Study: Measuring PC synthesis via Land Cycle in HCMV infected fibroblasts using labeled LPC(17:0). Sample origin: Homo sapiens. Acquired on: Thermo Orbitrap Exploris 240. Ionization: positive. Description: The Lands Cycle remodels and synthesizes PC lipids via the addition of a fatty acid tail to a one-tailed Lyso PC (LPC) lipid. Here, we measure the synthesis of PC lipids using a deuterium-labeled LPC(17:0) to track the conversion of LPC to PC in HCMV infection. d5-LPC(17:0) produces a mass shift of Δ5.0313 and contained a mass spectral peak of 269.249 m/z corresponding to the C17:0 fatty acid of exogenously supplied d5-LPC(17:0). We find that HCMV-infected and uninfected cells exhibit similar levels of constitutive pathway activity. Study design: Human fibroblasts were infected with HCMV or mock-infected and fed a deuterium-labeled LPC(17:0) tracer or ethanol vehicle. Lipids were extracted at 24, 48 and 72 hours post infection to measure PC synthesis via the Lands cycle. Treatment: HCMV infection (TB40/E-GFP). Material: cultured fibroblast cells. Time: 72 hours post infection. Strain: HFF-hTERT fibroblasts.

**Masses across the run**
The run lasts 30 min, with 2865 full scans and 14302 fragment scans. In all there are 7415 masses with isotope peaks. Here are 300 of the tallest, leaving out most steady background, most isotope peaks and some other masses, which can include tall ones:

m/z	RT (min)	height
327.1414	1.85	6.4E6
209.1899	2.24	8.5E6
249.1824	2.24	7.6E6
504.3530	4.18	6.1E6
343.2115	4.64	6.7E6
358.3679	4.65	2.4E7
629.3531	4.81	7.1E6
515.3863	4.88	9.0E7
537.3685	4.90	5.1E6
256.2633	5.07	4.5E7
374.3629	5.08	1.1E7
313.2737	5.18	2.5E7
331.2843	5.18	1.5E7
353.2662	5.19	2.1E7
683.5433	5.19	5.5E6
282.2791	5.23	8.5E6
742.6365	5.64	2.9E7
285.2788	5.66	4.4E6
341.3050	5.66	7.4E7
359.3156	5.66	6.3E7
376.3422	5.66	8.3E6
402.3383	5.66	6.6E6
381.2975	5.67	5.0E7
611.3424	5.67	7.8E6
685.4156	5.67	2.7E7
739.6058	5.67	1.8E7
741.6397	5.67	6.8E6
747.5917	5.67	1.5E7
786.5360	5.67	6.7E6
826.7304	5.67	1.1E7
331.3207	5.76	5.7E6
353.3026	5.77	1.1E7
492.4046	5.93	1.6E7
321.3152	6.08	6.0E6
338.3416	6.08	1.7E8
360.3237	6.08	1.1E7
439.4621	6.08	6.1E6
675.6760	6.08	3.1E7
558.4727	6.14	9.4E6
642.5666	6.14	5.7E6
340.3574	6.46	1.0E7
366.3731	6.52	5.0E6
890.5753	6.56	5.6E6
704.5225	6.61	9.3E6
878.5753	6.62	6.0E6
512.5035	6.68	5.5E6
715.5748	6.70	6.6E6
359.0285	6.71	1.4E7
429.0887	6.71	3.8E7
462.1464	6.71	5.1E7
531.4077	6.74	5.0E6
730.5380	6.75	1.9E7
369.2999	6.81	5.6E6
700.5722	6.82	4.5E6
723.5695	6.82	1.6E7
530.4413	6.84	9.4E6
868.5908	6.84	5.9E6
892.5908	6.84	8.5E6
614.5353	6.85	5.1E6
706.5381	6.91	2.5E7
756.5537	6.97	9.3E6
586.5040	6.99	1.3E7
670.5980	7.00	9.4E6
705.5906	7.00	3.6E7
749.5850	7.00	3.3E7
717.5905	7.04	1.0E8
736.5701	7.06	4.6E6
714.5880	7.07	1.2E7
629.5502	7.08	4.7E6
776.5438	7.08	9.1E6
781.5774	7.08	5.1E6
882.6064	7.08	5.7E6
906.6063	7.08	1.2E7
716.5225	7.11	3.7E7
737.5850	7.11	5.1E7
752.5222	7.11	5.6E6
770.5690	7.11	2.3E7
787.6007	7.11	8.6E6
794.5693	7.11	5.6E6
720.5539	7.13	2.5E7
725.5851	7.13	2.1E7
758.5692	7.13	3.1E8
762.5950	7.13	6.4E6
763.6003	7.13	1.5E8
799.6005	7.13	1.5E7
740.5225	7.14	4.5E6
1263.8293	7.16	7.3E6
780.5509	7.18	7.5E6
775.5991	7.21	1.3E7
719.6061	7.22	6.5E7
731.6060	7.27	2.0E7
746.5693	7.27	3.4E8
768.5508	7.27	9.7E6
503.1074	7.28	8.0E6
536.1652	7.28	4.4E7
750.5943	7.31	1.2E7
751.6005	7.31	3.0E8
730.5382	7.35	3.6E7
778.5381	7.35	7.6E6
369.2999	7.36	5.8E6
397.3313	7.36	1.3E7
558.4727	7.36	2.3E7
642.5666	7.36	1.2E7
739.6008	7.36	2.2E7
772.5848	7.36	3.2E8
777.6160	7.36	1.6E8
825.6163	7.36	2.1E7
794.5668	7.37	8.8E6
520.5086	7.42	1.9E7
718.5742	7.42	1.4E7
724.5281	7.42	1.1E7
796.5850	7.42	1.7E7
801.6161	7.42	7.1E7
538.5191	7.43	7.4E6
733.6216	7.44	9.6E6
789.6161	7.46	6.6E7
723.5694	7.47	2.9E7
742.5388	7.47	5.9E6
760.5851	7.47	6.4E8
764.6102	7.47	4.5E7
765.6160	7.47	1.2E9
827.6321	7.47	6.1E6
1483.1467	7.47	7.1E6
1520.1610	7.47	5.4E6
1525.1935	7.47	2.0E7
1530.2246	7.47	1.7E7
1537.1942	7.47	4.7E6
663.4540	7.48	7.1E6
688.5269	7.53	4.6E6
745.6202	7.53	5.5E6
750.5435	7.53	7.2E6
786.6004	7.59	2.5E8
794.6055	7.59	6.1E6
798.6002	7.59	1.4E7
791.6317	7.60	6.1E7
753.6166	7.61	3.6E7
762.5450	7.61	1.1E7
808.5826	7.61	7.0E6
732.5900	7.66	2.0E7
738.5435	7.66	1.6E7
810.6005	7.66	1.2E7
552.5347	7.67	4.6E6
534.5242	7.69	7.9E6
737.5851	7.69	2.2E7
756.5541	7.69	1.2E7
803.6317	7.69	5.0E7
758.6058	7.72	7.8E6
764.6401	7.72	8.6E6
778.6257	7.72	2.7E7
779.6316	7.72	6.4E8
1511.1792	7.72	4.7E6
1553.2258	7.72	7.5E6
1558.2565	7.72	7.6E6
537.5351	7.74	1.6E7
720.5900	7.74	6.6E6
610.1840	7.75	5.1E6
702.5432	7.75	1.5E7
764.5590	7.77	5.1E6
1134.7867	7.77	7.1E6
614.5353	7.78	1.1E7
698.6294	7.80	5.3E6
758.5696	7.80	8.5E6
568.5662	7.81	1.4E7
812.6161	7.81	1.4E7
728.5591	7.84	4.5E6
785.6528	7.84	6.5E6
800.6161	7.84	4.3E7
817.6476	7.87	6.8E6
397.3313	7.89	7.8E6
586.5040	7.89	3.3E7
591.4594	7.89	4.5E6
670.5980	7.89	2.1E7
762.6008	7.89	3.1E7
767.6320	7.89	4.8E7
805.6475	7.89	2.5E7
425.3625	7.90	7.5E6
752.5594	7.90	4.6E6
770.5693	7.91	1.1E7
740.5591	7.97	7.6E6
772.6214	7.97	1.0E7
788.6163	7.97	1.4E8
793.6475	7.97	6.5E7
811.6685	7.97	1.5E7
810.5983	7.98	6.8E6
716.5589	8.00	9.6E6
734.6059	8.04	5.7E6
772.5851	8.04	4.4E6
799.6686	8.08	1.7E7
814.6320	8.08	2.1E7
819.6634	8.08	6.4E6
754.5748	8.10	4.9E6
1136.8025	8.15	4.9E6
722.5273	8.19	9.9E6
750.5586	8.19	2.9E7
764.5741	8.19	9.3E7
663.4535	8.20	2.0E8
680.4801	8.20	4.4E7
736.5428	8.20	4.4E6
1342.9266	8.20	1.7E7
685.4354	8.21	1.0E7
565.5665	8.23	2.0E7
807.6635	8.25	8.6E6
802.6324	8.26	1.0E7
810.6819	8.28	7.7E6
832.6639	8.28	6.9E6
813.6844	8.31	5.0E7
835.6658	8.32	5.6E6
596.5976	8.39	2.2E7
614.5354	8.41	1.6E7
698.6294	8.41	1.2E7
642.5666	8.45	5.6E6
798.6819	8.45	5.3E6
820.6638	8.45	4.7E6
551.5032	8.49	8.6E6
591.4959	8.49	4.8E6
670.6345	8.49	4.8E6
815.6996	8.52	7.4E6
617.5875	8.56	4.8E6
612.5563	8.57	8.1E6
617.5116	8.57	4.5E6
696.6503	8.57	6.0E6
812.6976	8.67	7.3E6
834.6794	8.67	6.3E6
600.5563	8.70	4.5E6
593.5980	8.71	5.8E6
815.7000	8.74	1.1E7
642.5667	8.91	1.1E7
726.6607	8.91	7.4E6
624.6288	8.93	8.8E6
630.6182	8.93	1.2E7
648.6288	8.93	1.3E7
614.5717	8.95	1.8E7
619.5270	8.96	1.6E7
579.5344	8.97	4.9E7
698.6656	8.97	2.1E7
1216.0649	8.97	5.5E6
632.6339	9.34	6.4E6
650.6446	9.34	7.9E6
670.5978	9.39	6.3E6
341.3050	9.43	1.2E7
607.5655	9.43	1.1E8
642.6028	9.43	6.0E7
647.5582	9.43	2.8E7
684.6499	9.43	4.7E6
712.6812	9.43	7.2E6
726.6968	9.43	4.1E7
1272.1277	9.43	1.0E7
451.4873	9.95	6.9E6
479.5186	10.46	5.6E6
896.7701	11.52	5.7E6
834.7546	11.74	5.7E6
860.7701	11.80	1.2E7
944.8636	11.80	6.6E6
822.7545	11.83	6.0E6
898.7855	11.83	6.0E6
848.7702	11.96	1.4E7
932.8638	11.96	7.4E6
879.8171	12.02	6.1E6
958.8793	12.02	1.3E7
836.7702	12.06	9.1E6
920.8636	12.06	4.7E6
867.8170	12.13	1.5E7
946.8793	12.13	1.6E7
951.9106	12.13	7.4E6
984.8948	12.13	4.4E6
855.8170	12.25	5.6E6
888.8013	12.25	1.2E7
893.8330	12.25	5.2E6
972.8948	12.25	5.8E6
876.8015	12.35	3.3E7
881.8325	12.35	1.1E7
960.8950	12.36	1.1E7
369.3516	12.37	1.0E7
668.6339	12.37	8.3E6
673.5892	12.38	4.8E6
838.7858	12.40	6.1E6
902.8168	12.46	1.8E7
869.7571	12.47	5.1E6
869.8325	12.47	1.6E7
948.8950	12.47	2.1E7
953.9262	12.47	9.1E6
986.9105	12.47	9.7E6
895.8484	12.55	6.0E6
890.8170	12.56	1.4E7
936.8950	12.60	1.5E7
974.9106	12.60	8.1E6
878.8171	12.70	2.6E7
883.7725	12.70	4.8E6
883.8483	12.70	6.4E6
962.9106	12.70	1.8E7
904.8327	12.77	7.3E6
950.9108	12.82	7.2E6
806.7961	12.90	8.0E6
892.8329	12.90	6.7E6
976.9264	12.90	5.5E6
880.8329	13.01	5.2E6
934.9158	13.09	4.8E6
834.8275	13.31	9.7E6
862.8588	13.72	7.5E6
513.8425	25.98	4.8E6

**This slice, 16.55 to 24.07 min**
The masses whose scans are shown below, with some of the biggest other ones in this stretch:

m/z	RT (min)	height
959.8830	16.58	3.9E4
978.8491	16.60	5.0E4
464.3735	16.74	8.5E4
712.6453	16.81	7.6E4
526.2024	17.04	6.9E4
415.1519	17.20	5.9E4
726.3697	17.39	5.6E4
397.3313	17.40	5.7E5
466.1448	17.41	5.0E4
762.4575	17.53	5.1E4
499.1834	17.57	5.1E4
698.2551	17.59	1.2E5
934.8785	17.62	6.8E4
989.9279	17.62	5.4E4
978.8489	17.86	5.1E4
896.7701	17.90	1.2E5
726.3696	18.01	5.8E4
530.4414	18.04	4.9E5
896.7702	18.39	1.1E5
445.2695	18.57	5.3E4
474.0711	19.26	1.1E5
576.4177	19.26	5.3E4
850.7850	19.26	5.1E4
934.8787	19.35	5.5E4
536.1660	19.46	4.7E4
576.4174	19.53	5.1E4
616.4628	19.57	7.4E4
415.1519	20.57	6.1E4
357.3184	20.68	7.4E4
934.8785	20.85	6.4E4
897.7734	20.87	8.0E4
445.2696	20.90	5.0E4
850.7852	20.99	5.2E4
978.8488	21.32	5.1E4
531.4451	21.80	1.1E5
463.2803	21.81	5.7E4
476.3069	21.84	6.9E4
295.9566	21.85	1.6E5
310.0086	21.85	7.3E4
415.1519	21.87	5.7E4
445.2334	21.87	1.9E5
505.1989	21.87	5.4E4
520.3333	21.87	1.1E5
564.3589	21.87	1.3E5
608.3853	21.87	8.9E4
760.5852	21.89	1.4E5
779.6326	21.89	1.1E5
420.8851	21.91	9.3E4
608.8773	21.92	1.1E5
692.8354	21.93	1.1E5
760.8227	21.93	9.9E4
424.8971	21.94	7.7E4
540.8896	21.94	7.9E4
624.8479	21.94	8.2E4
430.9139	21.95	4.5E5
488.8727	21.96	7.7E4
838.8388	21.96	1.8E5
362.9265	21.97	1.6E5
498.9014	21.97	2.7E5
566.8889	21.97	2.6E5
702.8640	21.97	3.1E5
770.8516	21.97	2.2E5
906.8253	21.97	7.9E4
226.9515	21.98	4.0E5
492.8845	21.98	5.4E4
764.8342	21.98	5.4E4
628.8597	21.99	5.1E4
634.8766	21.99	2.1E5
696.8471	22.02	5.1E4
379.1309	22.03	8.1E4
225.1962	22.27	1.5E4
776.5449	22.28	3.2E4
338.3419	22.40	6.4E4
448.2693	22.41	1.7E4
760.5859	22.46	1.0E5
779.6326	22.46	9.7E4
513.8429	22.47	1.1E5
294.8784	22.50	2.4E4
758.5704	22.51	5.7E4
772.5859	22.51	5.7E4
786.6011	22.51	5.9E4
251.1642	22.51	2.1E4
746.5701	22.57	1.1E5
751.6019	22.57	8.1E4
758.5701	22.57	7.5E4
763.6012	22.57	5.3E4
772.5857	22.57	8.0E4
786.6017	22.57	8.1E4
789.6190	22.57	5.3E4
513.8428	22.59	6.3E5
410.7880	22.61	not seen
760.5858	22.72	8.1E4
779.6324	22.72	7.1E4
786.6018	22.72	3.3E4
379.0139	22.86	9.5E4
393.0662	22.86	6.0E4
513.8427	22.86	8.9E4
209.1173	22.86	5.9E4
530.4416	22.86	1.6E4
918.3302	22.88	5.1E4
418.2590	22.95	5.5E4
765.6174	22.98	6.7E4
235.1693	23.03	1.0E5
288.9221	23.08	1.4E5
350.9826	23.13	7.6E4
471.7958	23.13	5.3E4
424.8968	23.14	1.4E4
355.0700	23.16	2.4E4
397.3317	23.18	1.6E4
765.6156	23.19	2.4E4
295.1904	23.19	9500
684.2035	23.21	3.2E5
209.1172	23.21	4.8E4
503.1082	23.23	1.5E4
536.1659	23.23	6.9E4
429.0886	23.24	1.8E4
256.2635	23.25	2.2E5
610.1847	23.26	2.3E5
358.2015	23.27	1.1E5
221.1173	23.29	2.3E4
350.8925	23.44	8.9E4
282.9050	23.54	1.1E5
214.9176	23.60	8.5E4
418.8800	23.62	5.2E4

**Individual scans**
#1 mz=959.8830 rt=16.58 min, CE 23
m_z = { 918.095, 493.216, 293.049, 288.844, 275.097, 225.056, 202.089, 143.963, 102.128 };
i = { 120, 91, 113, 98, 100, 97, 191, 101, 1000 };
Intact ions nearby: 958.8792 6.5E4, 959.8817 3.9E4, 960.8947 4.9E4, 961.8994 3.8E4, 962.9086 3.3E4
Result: Tentative composition C61H116NO6+. The selected precursor is its M+1 isotope peak. Confidence 0.72.

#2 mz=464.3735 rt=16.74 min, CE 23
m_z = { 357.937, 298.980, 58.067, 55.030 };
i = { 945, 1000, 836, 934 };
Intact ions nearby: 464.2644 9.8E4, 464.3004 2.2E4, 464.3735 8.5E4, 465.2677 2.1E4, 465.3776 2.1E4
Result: Tentative composition C28H50NO4+. Some main peaks are unassigned, so the spectrum may be mixed. The spectrum may be mixed.

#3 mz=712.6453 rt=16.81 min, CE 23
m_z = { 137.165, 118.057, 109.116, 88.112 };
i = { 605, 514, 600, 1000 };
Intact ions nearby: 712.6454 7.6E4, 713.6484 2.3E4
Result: Tentative composition C43H86NO6+.

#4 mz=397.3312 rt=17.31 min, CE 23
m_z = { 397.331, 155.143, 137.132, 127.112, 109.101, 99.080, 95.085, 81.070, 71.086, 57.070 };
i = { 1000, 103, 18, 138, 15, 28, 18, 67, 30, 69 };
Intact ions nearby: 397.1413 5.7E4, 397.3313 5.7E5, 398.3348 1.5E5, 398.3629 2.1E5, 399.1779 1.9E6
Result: Ion formula C24H45O4+; adduct and structure open. Confidence 0.99.
Assigned peaks: m/z 397.331 C24H45O4+ (precursor); m/z 155.143 C10H19O+; m/z 137.132 C10H17+; m/z 127.112 C8H15O+; m/z 109.101 C8H13+; m/z 99.080 C6H11O+; m/z 95.085 C7H11+; m/z 81.070 C6H9+; m/z 71.086 C5H11+; m/z 57.070 C4H9+
Chance of each structure for C24H46O5 [M+H-H2O]+: [2-(hydroxymethyl)-2-(octanoyloxymethyl)butyl] decanoate, CCCCCCCCCC(=O)OCC(CC)(CO)COC(=O)CCCCCCC: 0.18; something else: 0.82

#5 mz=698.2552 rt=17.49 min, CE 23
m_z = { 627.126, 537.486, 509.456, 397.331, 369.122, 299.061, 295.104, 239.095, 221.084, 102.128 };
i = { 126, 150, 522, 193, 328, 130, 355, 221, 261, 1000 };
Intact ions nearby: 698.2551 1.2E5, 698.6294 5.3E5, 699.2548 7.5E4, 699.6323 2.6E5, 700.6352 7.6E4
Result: No formula scored well. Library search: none. The spectrum may be mixed.

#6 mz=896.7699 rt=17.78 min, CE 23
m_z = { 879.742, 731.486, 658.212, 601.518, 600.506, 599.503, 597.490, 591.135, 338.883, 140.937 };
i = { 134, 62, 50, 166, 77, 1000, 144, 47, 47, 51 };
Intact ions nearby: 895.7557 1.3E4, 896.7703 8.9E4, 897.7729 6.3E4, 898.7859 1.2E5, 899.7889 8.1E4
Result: Tentative composition C57H102NO6+.
Assigned peaks: m/z 879.742 C57H99O6+ (NH3 lost); m/z 601.518 C39H69O4+; m/z 599.503 C39H67O4+

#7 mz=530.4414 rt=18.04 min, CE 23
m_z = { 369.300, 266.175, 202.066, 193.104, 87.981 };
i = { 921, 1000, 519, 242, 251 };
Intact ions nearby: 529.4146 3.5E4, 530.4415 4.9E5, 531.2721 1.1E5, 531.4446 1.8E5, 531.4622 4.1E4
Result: Ion formula C30H60NO6+; adduct and structure open. Confidence 0.93.
Assigned peaks: m/z 369.300 C22H41O4+ (C8H19NO2 lost); m/z 266.175 C15H24NO3+

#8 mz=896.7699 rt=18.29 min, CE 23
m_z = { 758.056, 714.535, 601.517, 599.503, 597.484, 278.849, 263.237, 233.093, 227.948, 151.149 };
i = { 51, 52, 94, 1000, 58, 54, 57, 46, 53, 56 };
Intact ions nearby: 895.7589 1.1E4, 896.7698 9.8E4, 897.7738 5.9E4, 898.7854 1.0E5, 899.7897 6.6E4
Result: Tentative composition C55H103NNaO6+. Another ion of the same compound would help confirm this. Confidence 0.81.
Assigned peaks: m/z 601.517 C37H70NaO4+; m/z 599.503 C39H67O4+; m/z 597.484 C37H66NaO4+; m/z 263.237 C18H31O+; m/z 151.149 C11H19+

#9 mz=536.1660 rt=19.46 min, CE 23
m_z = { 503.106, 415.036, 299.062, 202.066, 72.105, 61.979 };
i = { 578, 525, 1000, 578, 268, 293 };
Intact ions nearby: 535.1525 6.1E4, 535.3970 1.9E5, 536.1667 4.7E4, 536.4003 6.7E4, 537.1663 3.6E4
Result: Reads as siloxane background ion. Confidence 0.95. The spectrum may be mixed.

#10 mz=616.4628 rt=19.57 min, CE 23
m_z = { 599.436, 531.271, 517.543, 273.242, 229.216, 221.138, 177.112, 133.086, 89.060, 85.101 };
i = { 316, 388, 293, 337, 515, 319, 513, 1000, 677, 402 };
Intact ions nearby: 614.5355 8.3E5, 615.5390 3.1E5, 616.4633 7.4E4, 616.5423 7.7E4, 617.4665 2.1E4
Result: Likely formula C30H62O11 ([M+NH4]+, ion C30H66NO11+). Confidence 0.93.
Assigned peaks: m/z 599.436 C30H63O11+ (NH3 lost); m/z 273.242 C16H33O3+; m/z 229.216 C14H29O2+; m/z 221.138 C10H21O5+; m/z 177.112 C8H17O4+; m/z 133.086 C6H13O3+; m/z 89.060 C4H9O2+; m/z 85.101 C6H13+
Chance of each structure for C30H62O11 [M+NH4]+: CCCCCCCCCCOCCOCCOCCOCCOCCOCCOCCOCCOCCOCCO: 0.51; something else: 0.49

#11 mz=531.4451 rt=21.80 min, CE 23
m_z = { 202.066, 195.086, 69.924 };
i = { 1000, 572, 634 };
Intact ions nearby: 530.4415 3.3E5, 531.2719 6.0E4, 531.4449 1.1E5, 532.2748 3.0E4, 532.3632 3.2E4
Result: Tentative composition C30H60NO6+. The selected precursor is its M+1 isotope peak.

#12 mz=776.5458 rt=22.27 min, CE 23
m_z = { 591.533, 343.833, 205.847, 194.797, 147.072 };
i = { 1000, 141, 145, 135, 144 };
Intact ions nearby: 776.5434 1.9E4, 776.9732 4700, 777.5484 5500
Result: Fragments are those of a phosphatidylserine. Mass fits PS 35:1, C41H78NO10P, as [M+H]+.
Assigned peaks: m/z 591.533 C38H71O4+ (C3H8NO6P lost)

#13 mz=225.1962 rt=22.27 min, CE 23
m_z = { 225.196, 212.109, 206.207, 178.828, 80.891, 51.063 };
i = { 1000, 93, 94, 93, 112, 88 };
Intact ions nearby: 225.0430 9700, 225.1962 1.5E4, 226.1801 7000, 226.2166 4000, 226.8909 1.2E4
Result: Tentative composition C13H25N2O+.

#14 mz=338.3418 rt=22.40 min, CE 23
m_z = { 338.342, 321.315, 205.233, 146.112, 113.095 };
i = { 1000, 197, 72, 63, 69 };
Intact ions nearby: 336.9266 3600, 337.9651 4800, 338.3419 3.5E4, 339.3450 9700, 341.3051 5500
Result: Ion formula C22H44NO+; adduct and structure open. Confidence 0.99.
Assigned peaks: m/z 338.342 C22H44NO+ (precursor); m/z 321.315 C22H41O+ (NH3 lost); m/z 113.095 C7H13O+

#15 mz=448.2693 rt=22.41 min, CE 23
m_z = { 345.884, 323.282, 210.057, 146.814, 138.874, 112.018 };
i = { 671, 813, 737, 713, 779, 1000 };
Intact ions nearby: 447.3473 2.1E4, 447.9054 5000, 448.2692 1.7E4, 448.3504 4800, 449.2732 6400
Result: Tentative composition C25H38NO6+.

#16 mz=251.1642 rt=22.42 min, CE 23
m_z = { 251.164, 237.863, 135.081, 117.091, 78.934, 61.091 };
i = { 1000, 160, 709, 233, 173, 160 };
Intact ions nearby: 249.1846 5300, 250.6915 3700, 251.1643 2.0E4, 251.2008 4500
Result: Ion formula C15H23O3+; adduct and structure open. Confidence 0.97.
Assigned peaks: m/z 251.164 C15H23O3+ (precursor); m/z 135.081 C9H11O+ (C6H12O2 lost); m/z 117.091 C6H13O2+ (C9H10O lost)

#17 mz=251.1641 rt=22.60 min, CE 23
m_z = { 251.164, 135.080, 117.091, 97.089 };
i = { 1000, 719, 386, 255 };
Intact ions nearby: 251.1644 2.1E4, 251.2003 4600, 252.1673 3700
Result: Ion formula C15H23O3+; adduct and structure open. Confidence 0.99.
Assigned peaks: m/z 251.164 C15H23O3+ (precursor); m/z 135.080 C9H11O+ (C6H12O2 lost); m/z 117.091 C6H13O2+ (C9H10O lost)

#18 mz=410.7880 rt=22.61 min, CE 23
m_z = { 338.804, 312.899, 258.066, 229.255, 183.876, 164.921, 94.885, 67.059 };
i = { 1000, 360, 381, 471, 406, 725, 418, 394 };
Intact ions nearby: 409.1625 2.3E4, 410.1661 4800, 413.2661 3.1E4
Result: Reads as inorganic or metal-containing ion. Confidence 0.65.

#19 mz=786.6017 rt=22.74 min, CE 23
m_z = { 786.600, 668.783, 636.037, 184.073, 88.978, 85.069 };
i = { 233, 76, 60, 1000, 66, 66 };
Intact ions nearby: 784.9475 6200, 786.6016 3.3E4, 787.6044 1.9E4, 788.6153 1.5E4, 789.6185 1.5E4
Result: PC 36:2, C44H84NO8P, [M+H]+; phosphatidylcholine by its class-specific fragments. Sum composition; the individual chains are not resolved.
Assigned peaks: m/z 786.600 C44H85NO8P+ (precursor); m/z 184.073 C5H15NO4P+

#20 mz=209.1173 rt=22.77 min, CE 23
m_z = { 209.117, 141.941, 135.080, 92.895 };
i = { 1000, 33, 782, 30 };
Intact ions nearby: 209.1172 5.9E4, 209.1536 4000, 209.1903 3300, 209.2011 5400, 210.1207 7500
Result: Ion formula C12H17O3+; adduct and structure open. Confidence 0.98.
Assigned peaks: m/z 209.117 C12H17O3+ (precursor); m/z 135.080 C9H11O+ (C3H6O2 lost)

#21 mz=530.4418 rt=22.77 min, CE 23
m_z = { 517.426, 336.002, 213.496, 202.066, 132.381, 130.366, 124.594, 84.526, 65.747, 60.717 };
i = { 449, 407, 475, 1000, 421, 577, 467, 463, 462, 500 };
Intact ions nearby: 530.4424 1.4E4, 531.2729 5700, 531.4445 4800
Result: Tentative composition C30H60NO6+. Some main peaks are unassigned, so the spectrum may be mixed.

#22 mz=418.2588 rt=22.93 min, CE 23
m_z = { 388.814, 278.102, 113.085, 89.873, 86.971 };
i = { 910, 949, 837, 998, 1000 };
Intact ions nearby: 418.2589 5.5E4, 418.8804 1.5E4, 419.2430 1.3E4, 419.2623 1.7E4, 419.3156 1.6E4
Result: Tentative composition C24H36NO5+. Some main peaks are unassigned, so the spectrum may be mixed.

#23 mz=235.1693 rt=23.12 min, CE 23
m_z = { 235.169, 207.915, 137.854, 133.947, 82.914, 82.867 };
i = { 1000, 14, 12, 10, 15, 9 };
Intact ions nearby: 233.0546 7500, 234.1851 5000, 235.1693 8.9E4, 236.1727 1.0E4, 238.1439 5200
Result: Tentative composition C15H23O2+.

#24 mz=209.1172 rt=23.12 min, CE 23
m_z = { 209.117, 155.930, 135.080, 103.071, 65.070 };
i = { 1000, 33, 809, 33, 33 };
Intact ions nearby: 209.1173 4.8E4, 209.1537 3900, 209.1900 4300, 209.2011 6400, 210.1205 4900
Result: Likely formula C12H16O3 ([M+H]+, ion C12H17O3+). Confidence 0.72.
Assigned peaks: m/z 209.117 C12H17O3+ (precursor); m/z 135.080 C9H11O+ (C3H6O2 lost)

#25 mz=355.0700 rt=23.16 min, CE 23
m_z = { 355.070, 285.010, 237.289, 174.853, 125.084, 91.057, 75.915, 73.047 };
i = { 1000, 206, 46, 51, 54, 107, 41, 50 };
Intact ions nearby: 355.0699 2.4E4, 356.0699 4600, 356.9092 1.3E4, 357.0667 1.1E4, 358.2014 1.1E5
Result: Reads as siloxane background ion. Confidence 0.95.

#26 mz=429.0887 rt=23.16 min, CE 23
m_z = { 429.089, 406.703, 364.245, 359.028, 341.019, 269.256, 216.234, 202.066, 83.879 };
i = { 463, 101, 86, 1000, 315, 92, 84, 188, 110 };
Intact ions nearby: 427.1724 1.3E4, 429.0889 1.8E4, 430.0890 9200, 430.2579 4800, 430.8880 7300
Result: Reads as siloxane background ion. Confidence 0.95.

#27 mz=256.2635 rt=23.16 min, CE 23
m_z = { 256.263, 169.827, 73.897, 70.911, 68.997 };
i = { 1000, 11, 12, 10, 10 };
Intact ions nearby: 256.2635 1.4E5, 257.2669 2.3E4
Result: Tentative composition C16H34NO+.

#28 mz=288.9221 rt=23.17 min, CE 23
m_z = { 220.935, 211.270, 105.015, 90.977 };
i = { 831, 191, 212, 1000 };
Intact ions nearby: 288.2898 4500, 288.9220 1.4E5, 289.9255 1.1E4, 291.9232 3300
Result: Reads as inorganic or metal-containing ion. Confidence 0.65.

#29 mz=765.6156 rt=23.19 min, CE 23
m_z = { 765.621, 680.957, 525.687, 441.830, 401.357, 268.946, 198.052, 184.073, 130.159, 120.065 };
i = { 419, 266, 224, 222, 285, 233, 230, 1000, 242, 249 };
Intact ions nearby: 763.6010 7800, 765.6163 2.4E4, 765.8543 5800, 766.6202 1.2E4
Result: No formula scored well. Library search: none.

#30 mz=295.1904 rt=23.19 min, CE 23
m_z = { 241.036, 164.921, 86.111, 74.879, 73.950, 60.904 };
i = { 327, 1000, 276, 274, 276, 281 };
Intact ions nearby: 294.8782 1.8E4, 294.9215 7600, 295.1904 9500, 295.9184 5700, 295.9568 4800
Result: Tentative composition C17H27O4+. Another ion of the same compound would help confirm this. Some main peaks are unassigned, so the spectrum may be mixed. The spectrum may be mixed.

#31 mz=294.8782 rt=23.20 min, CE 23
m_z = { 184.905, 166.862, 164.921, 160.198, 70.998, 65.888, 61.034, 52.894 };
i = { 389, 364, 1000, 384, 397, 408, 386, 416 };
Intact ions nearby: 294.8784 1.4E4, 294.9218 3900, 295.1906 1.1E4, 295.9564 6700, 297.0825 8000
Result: Reads as inorganic or metal-containing ion. Confidence 0.65. The spectrum may be mixed.

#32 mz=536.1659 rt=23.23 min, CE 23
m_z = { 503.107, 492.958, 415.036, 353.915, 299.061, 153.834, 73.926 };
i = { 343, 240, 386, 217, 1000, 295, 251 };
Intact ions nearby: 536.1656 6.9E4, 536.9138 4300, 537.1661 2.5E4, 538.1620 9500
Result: Reads as siloxane background ion. Confidence 0.95.

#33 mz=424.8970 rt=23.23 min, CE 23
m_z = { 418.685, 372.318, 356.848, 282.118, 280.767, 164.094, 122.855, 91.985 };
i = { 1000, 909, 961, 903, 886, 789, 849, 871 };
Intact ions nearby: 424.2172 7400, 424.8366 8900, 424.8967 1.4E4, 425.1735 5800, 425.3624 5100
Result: Reads as inorganic or metal-containing ion. Confidence 0.65. The spectrum may be mixed.

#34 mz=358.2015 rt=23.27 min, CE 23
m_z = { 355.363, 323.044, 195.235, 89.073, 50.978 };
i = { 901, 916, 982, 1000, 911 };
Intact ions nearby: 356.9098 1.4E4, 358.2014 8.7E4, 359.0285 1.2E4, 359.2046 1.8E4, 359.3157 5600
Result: Tentative composition C21H28NO4+. Some main peaks are unassigned, so the spectrum may be mixed.

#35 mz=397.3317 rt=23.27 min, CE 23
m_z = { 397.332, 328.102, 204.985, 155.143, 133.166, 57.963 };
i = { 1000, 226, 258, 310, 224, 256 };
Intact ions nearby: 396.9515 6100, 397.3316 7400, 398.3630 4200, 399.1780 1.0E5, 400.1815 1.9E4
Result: Tentative composition C24H45O4+. This scan alone may not settle the call.

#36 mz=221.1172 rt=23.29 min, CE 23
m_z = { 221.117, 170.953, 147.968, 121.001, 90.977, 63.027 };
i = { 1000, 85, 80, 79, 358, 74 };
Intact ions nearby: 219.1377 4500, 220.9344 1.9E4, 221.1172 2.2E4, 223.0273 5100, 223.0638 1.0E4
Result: Tentative composition C13H17O3+. Possibly formed in the source.

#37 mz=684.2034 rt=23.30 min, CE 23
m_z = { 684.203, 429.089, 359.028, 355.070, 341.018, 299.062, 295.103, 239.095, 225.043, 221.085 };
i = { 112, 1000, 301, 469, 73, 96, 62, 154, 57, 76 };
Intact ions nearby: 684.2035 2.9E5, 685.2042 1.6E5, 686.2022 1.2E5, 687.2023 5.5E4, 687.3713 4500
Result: Reads as siloxane background ion. Confidence 0.95.

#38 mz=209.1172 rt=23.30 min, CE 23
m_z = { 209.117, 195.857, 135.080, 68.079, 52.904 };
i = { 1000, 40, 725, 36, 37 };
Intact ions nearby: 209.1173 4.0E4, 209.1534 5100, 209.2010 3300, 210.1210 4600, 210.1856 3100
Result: Ion formula C12H17O3+; adduct and structure open. Confidence 0.98.
Assigned peaks: m/z 209.117 C12H17O3+ (precursor); m/z 135.080 C9H11O+ (C3H6O2 lost)

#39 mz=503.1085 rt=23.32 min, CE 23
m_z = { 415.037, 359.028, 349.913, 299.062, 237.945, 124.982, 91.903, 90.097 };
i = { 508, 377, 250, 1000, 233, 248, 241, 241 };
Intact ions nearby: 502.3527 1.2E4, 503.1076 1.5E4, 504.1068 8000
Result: Reads as siloxane background ion. This scan alone may not settle the call. Confidence 0.93.

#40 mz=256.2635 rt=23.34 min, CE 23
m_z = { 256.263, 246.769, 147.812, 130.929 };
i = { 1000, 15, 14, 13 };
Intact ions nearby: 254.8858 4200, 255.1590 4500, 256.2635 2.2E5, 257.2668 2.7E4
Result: Tentative composition C16H34NO+.

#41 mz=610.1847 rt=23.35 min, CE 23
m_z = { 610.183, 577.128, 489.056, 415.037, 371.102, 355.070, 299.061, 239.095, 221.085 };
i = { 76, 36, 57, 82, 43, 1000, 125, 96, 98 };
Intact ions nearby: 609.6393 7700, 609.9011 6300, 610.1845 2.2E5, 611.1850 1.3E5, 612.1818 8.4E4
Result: Reads as siloxane background ion. Confidence 0.95.

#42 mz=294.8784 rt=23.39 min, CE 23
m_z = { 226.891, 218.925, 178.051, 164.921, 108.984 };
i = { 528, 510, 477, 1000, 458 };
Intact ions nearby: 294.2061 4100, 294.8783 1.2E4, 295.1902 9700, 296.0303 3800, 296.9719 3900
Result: Reads as inorganic or metal-containing ion. Confidence 0.65. The spectrum may be mixed.

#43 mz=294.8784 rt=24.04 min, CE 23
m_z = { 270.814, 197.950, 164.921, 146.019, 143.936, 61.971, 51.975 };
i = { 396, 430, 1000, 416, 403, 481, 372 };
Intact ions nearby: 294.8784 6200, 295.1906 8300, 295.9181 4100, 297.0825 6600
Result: Reads as inorganic or metal-containing ion. Confidence 0.65. The spectrum may be mixed.

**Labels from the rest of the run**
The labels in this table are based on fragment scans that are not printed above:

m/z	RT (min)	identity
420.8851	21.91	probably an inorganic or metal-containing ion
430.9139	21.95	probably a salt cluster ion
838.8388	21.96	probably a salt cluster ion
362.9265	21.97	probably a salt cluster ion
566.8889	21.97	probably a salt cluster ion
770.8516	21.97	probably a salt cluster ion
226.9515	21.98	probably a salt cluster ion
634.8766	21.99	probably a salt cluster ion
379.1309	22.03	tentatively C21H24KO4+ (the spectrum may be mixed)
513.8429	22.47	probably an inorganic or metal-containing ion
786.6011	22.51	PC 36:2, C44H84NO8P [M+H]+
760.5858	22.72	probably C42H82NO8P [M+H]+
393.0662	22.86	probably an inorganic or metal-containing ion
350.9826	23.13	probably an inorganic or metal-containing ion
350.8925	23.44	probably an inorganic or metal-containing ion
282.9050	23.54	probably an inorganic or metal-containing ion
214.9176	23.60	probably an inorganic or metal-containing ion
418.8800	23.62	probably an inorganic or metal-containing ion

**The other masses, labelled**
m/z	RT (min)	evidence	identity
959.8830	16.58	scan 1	perhaps an isotope peak of C61H116NO6+
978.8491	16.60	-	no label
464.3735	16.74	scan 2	tentatively C28H50NO4+ (the spectrum may be mixed)
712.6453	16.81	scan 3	tentatively C43H86NO6+
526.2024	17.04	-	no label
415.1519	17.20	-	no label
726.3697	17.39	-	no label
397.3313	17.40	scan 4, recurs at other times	C24H45O4+ (perhaps background, or a peak's tail)
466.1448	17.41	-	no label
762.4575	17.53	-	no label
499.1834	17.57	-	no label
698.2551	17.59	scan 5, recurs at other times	no label (perhaps background, or a peak's tail)
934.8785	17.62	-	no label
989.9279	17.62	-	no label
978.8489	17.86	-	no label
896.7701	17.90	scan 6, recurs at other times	tentatively C57H102NO6+ (perhaps background, or a peak's tail)
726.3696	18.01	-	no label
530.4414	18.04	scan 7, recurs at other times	C30H60NO6+ (perhaps background, or a peak's tail)
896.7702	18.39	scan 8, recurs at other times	tentatively C55H103NNaO6+ (perhaps background, or a peak's tail)
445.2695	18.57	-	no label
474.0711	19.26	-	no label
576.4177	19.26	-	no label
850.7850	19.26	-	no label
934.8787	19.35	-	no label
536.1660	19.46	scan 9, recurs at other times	probably a siloxane background ion (perhaps background, or a peak's tail)
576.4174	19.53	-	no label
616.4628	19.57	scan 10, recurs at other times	probably C30H62O11 [M+NH4]+ (perhaps background, or a peak's tail)
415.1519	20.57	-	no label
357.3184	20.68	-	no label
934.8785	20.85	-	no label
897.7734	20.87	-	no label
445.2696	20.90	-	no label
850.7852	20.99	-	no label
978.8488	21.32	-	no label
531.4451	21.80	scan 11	perhaps an isotope peak of C30H60NO6+
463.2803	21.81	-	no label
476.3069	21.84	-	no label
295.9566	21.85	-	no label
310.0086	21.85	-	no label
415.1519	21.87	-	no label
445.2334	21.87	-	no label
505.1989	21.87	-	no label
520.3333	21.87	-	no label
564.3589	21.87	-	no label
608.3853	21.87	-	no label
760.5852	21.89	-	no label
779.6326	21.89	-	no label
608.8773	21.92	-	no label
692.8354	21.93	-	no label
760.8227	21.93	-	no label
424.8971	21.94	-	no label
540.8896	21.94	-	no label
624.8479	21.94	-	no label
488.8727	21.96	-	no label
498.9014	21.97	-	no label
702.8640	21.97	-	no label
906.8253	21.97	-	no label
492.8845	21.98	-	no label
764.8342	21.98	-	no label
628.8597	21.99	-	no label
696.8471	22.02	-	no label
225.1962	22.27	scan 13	tentatively C13H25N2O+
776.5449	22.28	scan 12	PS 35:1, C41H78NO10P [M+H]+
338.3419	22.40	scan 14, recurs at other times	C22H44NO+ (perhaps background, or a peak's tail)
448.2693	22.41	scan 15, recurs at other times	tentatively C25H38NO6+ (perhaps background, or a peak's tail)
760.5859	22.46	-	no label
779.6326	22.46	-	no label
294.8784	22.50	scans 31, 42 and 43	probably an inorganic or metal-containing ion
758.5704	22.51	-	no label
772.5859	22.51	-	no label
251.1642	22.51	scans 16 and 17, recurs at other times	C15H23O3+ (perhaps background, or a peak's tail)
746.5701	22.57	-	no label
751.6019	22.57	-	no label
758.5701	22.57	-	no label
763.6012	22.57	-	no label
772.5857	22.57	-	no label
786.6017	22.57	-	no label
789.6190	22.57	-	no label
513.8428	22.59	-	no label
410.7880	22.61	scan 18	probably an inorganic or metal-containing ion (not in the survey scan, so doubtful)
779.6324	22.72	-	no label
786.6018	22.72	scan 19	PC 36:2, C44H84NO8P [M+H]+
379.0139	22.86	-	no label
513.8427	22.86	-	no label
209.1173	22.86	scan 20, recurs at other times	C12H17O3+ (perhaps background, or a peak's tail)
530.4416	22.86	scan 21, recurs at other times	tentatively C30H60NO6+ (the spectrum may be mixed) (perhaps background, or a peak's tail)
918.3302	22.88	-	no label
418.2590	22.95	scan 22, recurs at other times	tentatively C24H36NO5+ (the spectrum may be mixed) (perhaps background, or a peak's tail)
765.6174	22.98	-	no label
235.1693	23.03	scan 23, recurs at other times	tentatively C15H23O2+ (perhaps background, or a peak's tail)
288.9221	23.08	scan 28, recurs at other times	probably an inorganic or metal-containing ion (perhaps background, or a peak's tail)
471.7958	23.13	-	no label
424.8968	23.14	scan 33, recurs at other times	probably an inorganic or metal-containing ion (perhaps background, or a peak's tail)
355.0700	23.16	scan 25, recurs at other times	probably a siloxane background ion (perhaps background, or a peak's tail)
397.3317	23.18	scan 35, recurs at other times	tentatively C24H45O4+ (perhaps background, or a peak's tail)
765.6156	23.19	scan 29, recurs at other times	no label (perhaps background, or a peak's tail)
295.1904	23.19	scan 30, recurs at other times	tentatively C17H27O4+ (the spectrum may be mixed) (perhaps background, or a peak's tail)
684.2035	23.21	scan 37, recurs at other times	probably a siloxane background ion (perhaps background, or a peak's tail)
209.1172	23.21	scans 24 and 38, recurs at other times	probably C12H16O3 [M+H]+ (perhaps background, or a peak's tail)
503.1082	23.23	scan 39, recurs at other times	probably a siloxane background ion (perhaps background, or a peak's tail)
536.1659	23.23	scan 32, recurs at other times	probably a siloxane background ion (perhaps background, or a peak's tail)
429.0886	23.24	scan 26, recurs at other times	probably a siloxane background ion (perhaps background, or a peak's tail)
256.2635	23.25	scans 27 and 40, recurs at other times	tentatively C16H34NO+ (perhaps background, or a peak's tail)
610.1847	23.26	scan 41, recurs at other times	probably a siloxane background ion (perhaps background, or a peak's tail)
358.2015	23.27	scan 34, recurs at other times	tentatively C21H28NO4+ (the spectrum may be mixed) (perhaps background, or a peak's tail)
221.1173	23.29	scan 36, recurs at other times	tentatively C13H17O3+ (perhaps background, or a peak's tail)